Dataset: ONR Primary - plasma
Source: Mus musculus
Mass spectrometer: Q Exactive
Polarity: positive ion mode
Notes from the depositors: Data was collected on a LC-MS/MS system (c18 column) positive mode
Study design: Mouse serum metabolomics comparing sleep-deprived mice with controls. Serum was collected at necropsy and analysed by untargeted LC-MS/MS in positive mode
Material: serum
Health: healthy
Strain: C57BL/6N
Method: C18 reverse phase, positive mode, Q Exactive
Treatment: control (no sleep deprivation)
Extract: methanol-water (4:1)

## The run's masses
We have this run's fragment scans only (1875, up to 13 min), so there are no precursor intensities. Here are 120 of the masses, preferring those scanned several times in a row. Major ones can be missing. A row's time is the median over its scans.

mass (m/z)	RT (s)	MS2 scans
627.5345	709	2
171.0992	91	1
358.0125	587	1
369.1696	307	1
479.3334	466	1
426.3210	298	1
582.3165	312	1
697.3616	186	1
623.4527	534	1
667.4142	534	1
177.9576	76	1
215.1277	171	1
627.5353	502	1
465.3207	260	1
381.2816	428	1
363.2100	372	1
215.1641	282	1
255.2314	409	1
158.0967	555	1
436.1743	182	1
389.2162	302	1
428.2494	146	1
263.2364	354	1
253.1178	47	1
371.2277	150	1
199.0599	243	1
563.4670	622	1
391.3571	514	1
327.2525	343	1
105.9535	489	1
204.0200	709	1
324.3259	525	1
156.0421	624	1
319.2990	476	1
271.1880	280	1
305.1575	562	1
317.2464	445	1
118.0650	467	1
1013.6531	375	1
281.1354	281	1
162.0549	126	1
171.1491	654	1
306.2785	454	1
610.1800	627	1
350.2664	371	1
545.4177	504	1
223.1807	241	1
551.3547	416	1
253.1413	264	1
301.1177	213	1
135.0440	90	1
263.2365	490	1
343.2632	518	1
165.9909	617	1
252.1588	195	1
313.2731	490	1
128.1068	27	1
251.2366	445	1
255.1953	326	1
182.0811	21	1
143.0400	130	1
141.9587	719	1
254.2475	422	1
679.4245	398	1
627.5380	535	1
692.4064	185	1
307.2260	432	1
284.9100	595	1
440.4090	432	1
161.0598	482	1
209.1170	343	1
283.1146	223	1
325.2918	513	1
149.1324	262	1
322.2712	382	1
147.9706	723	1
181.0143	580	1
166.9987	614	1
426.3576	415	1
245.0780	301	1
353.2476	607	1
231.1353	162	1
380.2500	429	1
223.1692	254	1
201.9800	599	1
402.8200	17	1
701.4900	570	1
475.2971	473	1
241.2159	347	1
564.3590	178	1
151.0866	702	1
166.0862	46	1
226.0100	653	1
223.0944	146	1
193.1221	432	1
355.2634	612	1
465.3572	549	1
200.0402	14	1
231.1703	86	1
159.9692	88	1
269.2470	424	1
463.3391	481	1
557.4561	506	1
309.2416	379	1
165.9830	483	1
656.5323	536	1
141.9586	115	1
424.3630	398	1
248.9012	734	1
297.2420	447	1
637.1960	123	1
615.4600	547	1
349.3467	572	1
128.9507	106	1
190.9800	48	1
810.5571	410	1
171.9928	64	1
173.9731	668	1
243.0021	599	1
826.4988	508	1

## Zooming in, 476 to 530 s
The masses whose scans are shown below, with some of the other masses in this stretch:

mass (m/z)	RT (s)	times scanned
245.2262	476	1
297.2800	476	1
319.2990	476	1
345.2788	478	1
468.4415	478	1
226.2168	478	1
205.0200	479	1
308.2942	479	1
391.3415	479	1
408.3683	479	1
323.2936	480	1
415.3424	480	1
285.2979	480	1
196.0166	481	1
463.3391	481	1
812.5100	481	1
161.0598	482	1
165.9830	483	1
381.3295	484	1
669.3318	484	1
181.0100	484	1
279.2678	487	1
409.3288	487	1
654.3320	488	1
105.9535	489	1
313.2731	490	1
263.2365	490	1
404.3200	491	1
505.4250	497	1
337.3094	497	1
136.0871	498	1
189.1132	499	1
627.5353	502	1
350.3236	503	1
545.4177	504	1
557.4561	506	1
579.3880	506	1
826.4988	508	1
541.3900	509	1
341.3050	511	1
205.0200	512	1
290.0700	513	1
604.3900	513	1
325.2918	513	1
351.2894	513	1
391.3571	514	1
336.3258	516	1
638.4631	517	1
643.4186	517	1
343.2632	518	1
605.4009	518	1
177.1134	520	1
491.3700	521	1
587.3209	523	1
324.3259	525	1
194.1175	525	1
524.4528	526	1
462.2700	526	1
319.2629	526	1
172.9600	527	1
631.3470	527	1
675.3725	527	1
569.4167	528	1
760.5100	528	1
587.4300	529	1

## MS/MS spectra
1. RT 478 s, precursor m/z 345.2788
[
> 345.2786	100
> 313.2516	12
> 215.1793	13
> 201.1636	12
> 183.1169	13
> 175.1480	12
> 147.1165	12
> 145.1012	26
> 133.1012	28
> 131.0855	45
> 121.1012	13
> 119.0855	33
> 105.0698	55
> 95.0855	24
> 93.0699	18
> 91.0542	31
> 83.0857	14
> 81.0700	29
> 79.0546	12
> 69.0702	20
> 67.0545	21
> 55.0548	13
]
A weak lead: FA 22:4;O methyl ester, C23H38O3, [M+H-H2O]+.
Peaks:
  55.0548 = C4H7+
  67.0545 = C5H7+
  69.0702 = C5H9+
  79.0546 = C6H7+
  81.0700 = C6H9+
  83.0857 = C6H11+
  91.0542 = C7H7+
  93.0699 = C7H9+
  95.0855 = C7H11+
  105.0698 = C8H9+
  119.0855 = C9H11+
  121.1012 = C9H13+
  131.0855 = C10H11+
  133.1012 = C10H13+
  145.1012 = C11H13+
  147.1165 = C11H15+
  175.1480 = C13H19+
  183.1169 = C14H15+
  201.1636 = C15H21+
  215.1793 = C16H23+
  313.2516 = C22H33O+ (loss of CH4O)
  345.2786 = C23H37O2+ (precursor)

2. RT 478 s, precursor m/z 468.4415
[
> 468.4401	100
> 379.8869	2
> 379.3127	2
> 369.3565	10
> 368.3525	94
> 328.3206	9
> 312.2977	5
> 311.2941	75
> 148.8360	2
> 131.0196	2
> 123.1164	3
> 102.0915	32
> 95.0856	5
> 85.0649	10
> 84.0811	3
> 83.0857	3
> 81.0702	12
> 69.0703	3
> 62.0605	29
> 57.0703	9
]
[M+H]+ of C29H57NO3; probably CCCCCCCCCCCCCCCCCC(=O)OCCN1C(C)(C)CC(O)CC1(C)C or a near isomer. Likely class: Fatty Acyls.
Peaks:
  57.0703 = C4H9+
  62.0605 = C2H8NO+
  81.0702 = C6H9+
  85.0649 = C5H9O+
  95.0856 = C7H11+
  102.0915 = C5H12NO+
  311.2941 = C20H39O2+
  328.3206 = C20H42NO2+
  368.3525 = C23H46NO2+
  468.4401 = C29H58NO3+ (precursor)

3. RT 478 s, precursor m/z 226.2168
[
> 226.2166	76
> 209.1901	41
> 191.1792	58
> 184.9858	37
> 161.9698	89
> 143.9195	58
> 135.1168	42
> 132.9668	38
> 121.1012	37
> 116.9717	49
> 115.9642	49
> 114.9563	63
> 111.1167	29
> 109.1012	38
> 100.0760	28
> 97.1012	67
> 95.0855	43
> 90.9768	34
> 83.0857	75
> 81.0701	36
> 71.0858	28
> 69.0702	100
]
Best ion formula, uncertain: C14H28NO+.
Peaks:
  69.0702 = C5H9+
  71.0858 = C5H11+
  81.0701 = C6H9+
  83.0857 = C6H11+
  95.0855 = C7H11+
  97.1012 = C7H13+
  100.0760 = C5H10NO+
  109.1012 = C8H13+
  111.1167 = C8H15+
  121.1012 = C9H13+
  191.1792 = C14H23+ (loss of H2O + NH3)
  209.1901 = C14H25O+ (loss of NH3)
  226.2166 = C14H28NO+ (precursor)

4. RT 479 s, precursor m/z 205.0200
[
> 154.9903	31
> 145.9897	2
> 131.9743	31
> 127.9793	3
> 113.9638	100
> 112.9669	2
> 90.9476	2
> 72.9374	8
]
Reads as inorganic or metal-containing ion.

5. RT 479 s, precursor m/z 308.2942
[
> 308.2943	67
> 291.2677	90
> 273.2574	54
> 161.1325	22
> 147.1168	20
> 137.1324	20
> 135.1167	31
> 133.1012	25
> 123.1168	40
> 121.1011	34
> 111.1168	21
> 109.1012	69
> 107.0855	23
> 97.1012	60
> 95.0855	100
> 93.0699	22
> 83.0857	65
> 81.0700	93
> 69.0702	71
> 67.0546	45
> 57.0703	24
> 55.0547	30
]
Likely formula C20H37NO ([M+H]+, ion C20H38NO+).
Peaks:
  55.0547 = C4H7+
  57.0703 = C4H9+
  67.0546 = C5H7+
  69.0702 = C5H9+
  81.0700 = C6H9+
  83.0857 = C6H11+
  93.0699 = C7H9+
  95.0855 = C7H11+
  97.1012 = C7H13+
  107.0855 = C8H11+
  109.1012 = C8H13+
  111.1168 = C8H15+
  121.1011 = C9H13+
  123.1168 = C9H15+
  133.1012 = C10H13+
  135.1167 = C10H15+
  137.1324 = C10H17+
  147.1168 = C11H15+
  161.1325 = C12H17+
  273.2574 = C20H33+ (loss of H2O + NH3)
  291.2677 = C20H35O+ (loss of NH3)
  308.2943 = C20H38NO+ (precursor)

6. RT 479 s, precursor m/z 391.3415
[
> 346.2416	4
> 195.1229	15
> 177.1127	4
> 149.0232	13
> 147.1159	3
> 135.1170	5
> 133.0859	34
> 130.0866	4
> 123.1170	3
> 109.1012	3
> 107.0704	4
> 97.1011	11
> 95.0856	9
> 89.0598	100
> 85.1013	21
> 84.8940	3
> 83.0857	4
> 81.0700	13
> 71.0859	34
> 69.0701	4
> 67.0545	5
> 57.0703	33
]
[M+H]+ of C22H46O5; a weak lead is 2-[2-[2-(2-tetradecoxyethoxy)ethoxy]ethoxy]ethanol, CCCCCCCCCCCCCCOCCOCCOCCOCCO or something close to it. Likely class: Organooxygen compounds.
Peaks:
  57.0703 = C4H9+
  67.0545 = C5H7+
  69.0701 = C5H9+
  71.0859 = C5H11+
  81.0700 = C6H9+
  83.0857 = C6H11+
  85.1013 = C6H13+
  95.0856 = C7H11+
  97.1011 = C7H13+
  107.0704 = C4H11O3+
  135.1170 = C10H15+
  195.1229 = C8H19O5+

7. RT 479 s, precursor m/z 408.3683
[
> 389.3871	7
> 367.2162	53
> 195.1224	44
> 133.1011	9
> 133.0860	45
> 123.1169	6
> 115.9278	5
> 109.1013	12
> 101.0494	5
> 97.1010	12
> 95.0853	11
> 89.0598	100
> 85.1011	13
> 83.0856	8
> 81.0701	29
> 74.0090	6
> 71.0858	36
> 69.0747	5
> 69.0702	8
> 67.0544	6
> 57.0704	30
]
Elutes with scan 6, and the two masses fit one molecule, C22H46O5, as [M+H]+ there and [M+NH4]+ here. So this ion is probably C22H50NO5+.
Peaks:
  57.0704 = C4H9+
  67.0544 = C5H7+
  69.0702 = C5H9+
  71.0858 = C5H11+
  81.0701 = C6H9+
  83.0856 = C6H11+
  85.1011 = C6H13+
  95.0853 = C7H11+
  97.1010 = C7H13+
  109.1013 = C8H13+
  123.1169 = C9H15+
  133.1011 = C10H13+
  195.1224 = C8H19O5+
Chance of each structure for C22H46O5 [M+NH4]+:
  2-[2-[2-(2-tetradecoxyethoxy)ethoxy]ethoxy]ethanol, CCCCCCCCCCCCCCOCCOCCOCCOCCO (0.53)
  something else (0.47)

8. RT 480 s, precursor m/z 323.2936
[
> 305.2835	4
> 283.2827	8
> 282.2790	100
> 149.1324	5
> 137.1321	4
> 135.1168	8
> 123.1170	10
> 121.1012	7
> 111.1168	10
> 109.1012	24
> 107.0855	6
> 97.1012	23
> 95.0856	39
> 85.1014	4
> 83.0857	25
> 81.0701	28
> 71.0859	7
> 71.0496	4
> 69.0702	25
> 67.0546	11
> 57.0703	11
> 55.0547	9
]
Best ion formula, uncertain: C21H39O2+.
Peaks:
  55.0547 = C4H7+
  57.0703 = C4H9+
  67.0546 = C5H7+
  69.0702 = C5H9+
  71.0859 = C5H11+
  81.0701 = C6H9+
  83.0857 = C6H11+
  95.0856 = C7H11+
  97.1012 = C7H13+
  107.0855 = C8H11+
  109.1012 = C8H13+
  111.1168 = C8H15+
  121.1012 = C9H13+
  123.1170 = C9H15+
  135.1168 = C10H15+
  137.1321 = C10H17+
  149.1324 = C11H17+
  305.2835 = C21H37O+ (loss of H2O)

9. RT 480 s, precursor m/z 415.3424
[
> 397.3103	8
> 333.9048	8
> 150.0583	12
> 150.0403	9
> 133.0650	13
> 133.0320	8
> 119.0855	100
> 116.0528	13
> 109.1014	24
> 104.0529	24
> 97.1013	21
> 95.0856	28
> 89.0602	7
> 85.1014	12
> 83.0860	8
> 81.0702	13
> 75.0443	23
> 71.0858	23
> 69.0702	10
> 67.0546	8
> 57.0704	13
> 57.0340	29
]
Likely formula C24H46O5 ([M+H]+, ion C24H47O5+). This scan alone may not settle the call.
Peaks:
  57.0340 = C3H5O+
  57.0704 = C4H9+
  67.0546 = C5H7+
  69.0702 = C5H9+
  71.0858 = C5H11+
  75.0443 = C3H7O2+
  81.0702 = C6H9+
  83.0860 = C6H11+
  85.1014 = C6H13+
  95.0856 = C7H11+
  97.1013 = C7H13+
  109.1014 = C8H13+
  119.0855 = C9H11+
  133.0650 = C9H9O+
Chance of each structure for C24H48O6 [M+H-H2O]+:
  3-(2,3-Dihydroxypropoxy)-2-hydroxypropyl stearate, CCCCCCCCCCCCCCCCCC(=O)OCC(O)COCC(O)CO (0.09)
  [2-(2,3-dihydroxypropoxy)-3-hydroxypropyl] octadecanoate, CCCCCCCCCCCCCCCCCC(=O)OCC(CO)OCC(O)CO (0.03)
  something else (0.88)

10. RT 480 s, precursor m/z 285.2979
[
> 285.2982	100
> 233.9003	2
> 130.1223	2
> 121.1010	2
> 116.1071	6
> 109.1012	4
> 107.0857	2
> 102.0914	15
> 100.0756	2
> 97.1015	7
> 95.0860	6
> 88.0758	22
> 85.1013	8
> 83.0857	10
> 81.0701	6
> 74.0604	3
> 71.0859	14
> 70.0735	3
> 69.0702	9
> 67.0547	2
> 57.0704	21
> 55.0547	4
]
Small ions: 85.1013 C6H13+, 83.0857 C6H11+, 81.0701 C6H9+, 74.0604 C3H8NO+, 71.0859 C5H11+, 69.0702 C5H9+, 67.0547 C5H7+, 57.0704 C4H9+, 55.0547 C4H7+.

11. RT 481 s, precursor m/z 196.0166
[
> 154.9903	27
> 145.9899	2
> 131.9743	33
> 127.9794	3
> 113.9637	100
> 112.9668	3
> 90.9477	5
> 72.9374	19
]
Reads as inorganic or metal-containing ion.

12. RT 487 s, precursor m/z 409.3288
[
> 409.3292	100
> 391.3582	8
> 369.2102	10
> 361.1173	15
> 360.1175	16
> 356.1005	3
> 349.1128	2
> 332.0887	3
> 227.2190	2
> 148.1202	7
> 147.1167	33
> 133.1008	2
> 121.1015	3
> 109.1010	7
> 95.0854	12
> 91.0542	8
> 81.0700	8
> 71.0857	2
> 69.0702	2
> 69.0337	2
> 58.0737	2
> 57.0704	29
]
Small ions: 147.1167 C11H15+, 133.1008 C10H13+, 121.1015 C9H13+, 109.1010 C8H13+, 95.0854 C7H11+, 91.0542 C7H7+, 81.0700 C6H9+, 71.0857 C5H11+, 69.0702 C5H9+, 69.0337 C4H5O+, 57.0704 C4H9+. Often a marker: 91.0542 (benzyl or tropylium); isomers are possible.

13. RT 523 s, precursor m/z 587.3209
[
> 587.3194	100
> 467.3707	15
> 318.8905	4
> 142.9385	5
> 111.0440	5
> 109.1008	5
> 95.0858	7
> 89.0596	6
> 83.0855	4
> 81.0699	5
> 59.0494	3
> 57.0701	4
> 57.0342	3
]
Small ions: 111.0440 C6H7O2+, 109.1008 C8H13+, 95.0858 C7H11+, 89.0596 C4H9O2+, 83.0855 C6H11+, 81.0699 C6H9+, 59.0494 C3H7O+, 57.0701 C4H9+. Often a marker: 89.0596 (polyethylene glycol unit); isomers are possible.

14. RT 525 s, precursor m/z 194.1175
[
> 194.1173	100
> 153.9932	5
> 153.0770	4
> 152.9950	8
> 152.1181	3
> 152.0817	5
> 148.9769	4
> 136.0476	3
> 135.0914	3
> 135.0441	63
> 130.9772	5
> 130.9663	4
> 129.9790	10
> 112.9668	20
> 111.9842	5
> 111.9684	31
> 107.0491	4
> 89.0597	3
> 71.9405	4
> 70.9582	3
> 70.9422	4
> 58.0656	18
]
[M]+ of C11H16NO2; best candidate, uncertain: (4-carboxyphenyl)methyl-trimethylazanium, C[N+](C)(C)Cc1ccc(C(=O)O)cc1.
Peaks:
  58.0656 = C3H8N+
  107.0491 = C7H7O+ (loss of C4H9NO)
  135.0441 = C8H7O2+ (loss of C3H9N)
  194.1173 = C11H16NO2+ (precursor)
Chance of each structure for C11H16NO2 [M]+:
  (4-carboxyphenyl)methyl-trimethylazanium, C[N+](C)(C)Cc1ccc(C(=O)O)cc1 (0.50)
  something else (0.50)

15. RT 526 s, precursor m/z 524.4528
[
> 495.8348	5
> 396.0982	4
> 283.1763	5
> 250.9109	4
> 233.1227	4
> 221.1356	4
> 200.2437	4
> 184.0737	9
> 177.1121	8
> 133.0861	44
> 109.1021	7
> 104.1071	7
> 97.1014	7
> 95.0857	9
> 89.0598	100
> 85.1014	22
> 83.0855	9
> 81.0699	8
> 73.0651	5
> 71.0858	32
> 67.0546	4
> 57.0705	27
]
[M+NH4]+ of C28H58O7; a weak lead is CCCCCCCCCCCCCCCCOCCOCCOCCOCCOCCOCCO or something close to it.
Peaks:
  57.0705 = C4H9+
  67.0546 = C5H7+
  71.0858 = C5H11+
  73.0651 = C4H9O+
  81.0699 = C6H9+
  83.0855 = C6H11+
  85.1014 = C6H13+
  95.0857 = C7H11+
  97.1014 = C7H13+

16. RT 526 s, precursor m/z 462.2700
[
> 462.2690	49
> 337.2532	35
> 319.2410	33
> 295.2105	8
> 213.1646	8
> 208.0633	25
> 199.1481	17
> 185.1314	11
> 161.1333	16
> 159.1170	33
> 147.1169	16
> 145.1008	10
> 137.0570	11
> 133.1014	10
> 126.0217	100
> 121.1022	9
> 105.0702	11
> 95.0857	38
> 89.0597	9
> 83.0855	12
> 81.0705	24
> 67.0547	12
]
Small ions: 159.1170 C12H15+, 147.1169 C11H15+, 145.1008 C11H13+, 133.1014 C10H13+, 105.0702 C8H9+, 95.0857 C7H11+, 89.0597 C4H9O2+, 83.0855 C6H11+, 81.0705 C6H9+, 67.0547 C5H7+.

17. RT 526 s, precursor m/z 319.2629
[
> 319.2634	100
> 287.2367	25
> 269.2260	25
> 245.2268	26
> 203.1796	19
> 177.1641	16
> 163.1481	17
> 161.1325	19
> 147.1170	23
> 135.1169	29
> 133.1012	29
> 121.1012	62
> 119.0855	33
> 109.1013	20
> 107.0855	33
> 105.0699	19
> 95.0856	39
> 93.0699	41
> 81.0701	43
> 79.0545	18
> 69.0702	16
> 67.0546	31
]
A weak lead: FA 20:3;O methyl ester, C21H36O3, [M+H-H2O]+.
Peaks:
  67.0546 = C5H7+
  69.0702 = C5H9+
  79.0545 = C6H7+
  81.0701 = C6H9+
  93.0699 = C7H9+
  95.0856 = C7H11+
  105.0699 = C8H9+
  107.0855 = C8H11+
  109.1013 = C8H13+
  119.0855 = C9H11+
  121.1012 = C9H13+
  133.1012 = C10H13+
  135.1169 = C10H15+
  147.1170 = C11H15+
  161.1325 = C12H17+
  163.1481 = C12H19+
  177.1641 = C13H21+
  203.1796 = C15H23+
  245.2268 = C18H29+ (loss of C3H6O2)
  269.2260 = C20H29+
  287.2367 = C20H31O+ (loss of CH4O)
  319.2634 = C21H35O2+ (precursor)

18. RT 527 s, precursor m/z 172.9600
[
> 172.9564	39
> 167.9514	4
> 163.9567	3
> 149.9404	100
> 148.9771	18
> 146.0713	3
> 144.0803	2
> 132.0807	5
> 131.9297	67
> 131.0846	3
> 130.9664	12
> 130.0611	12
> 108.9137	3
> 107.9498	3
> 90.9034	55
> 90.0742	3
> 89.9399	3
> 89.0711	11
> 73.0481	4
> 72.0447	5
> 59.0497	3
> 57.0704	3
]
Reads as inorganic or metal-containing ion. This scan alone may not settle the call.

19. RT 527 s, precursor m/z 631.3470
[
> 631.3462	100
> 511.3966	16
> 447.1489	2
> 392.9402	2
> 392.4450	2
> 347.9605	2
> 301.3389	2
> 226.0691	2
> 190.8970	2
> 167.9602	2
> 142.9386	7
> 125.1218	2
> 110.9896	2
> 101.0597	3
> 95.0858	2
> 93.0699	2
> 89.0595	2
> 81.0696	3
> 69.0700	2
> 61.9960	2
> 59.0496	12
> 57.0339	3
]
Small ions: 101.0597 C5H9O2+, 95.0858 C7H11+, 93.0699 C7H9+, 89.0595 C4H9O2+, 81.0696 C6H9+, 69.0700 C5H9+, 59.0496 C3H7O+, 57.0339 C3H5O+.

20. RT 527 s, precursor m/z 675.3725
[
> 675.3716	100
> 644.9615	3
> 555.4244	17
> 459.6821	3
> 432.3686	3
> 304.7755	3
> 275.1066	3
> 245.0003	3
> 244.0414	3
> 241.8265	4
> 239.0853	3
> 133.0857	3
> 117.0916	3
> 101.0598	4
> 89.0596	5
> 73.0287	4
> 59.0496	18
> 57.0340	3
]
Small ions: 133.0857 C6H13O3+, 101.0598 C5H9O2+, 89.0596 C4H9O2+, 73.0287 C3H5O2+, 59.0496 C3H7O+, 57.0340 C3H5O+. Often a marker: 133.0857 (polyethylene glycol unit), 89.0596 (polyethylene glycol unit); isomers are possible.

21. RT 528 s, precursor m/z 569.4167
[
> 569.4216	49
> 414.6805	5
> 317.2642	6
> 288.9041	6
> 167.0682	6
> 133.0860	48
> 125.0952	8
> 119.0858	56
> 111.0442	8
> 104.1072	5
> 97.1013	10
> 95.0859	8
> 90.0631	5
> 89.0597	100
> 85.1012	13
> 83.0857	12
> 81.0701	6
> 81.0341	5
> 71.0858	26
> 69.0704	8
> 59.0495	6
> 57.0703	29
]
Best ion formula, uncertain: C34H58NaO5+. Another ion of the same compound would help confirm this.
Peaks:
  57.0703 = C4H9+
  59.0495 = C3H7O+
  69.0704 = C5H9+
  71.0858 = C5H11+
  81.0341 = C5H5O+
  81.0701 = C6H9+
  83.0857 = C6H11+
  85.1012 = C6H13+
  95.0859 = C7H11+
  97.1013 = C7H13+
  111.0442 = C6H7O2+
  119.0858 = C9H11+
  125.0952 = C8H13O+
  167.0682 = C7H12NaO3+
  569.4216 = C34H58NaO5+ (precursor)

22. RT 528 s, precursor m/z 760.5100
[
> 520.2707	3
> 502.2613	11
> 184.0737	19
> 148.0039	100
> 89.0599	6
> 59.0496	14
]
Small ions: 89.0599 C4H9O2+, 59.0496 C3H7O+.

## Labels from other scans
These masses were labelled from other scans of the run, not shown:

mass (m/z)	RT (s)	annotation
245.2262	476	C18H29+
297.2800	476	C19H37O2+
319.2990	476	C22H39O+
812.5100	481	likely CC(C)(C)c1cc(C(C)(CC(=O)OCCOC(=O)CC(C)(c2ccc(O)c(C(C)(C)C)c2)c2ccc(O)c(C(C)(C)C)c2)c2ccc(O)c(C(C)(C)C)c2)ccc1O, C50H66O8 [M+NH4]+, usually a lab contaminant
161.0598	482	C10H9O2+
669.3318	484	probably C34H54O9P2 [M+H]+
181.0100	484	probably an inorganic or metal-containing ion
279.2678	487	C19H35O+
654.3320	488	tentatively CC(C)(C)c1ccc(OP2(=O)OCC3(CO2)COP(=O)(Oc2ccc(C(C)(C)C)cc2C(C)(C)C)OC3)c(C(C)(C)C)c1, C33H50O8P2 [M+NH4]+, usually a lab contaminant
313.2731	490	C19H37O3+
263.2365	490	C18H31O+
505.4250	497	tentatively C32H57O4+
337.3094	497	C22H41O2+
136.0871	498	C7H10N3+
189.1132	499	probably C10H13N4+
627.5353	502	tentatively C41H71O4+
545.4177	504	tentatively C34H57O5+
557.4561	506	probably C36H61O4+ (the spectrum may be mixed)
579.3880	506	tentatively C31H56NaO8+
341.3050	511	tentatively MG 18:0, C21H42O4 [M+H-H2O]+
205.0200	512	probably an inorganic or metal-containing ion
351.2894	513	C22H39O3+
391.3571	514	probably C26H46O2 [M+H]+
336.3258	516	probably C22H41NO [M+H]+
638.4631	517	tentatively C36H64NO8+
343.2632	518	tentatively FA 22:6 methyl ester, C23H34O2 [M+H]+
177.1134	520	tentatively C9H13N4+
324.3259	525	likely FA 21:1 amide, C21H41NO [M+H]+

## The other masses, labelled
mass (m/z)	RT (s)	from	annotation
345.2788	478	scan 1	tentatively FA 22:4;O methyl ester, C23H38O3 [M+H-H2O]+
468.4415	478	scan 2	likely CCCCCCCCCCCCCCCCCC(=O)OCCN1C(C)(C)CC(O)CC1(C)C or an isomer, C29H57NO3 [M+H]+, usually a lab contaminant
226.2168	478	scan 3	tentatively C14H28NO+
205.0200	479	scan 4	probably an inorganic or metal-containing ion
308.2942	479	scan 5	probably C20H37NO [M+H]+
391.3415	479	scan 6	tentatively 2-[2-[2-(2-tetradecoxyethoxy)ethoxy]ethoxy]ethanol or an isomer, C22H46O5 [M+H]+, usually a lab contaminant
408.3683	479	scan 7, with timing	probably [M+NH4]+ of the molecule that gives 391.3415 (C22H46O5), usually a lab contaminant
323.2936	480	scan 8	tentatively C21H39O2+
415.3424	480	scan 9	probably C24H46O5 [M+H]+
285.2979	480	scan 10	not assigned
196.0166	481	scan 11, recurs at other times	probably an inorganic or metal-containing ion (perhaps background, or a peak's tail)
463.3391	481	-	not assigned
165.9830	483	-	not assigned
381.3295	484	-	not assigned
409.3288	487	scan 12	not assigned
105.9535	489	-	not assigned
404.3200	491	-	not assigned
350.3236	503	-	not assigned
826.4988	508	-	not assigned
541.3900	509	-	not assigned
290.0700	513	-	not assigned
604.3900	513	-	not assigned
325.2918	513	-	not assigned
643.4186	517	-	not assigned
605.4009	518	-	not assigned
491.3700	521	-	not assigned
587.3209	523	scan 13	not assigned
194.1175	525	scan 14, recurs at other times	tentatively (4-carboxyphenyl)methyl-trimethylazanium, C11H16NO2 [M]+, usually a lab contaminant (perhaps background, or a peak's tail)
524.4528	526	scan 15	tentatively CCCCCCCCCCCCCCCCOCCOCCOCCOCCOCCOCCO or an isomer, C28H58O7 [M+NH4]+, usually a lab contaminant
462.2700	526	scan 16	not assigned
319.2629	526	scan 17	tentatively FA 20:3;O methyl ester, C21H36O3 [M+H-H2O]+
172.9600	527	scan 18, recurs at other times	probably an inorganic or metal-containing ion (perhaps background, or a peak's tail)
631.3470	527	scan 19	not assigned
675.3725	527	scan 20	not assigned
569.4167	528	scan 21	tentatively C34H58NaO5+
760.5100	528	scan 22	not assigned
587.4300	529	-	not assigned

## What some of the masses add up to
- At 479 s, 2 masses probably come from one molecule, tentatively 2-[2-[2-(2-tetradecoxyethoxy)ethoxy]ethoxy]ethanol or an isomer (C22H46O5), usually a lab contaminant: 391.3415 [M+H]+ and 408.3683 [M+NH4]+.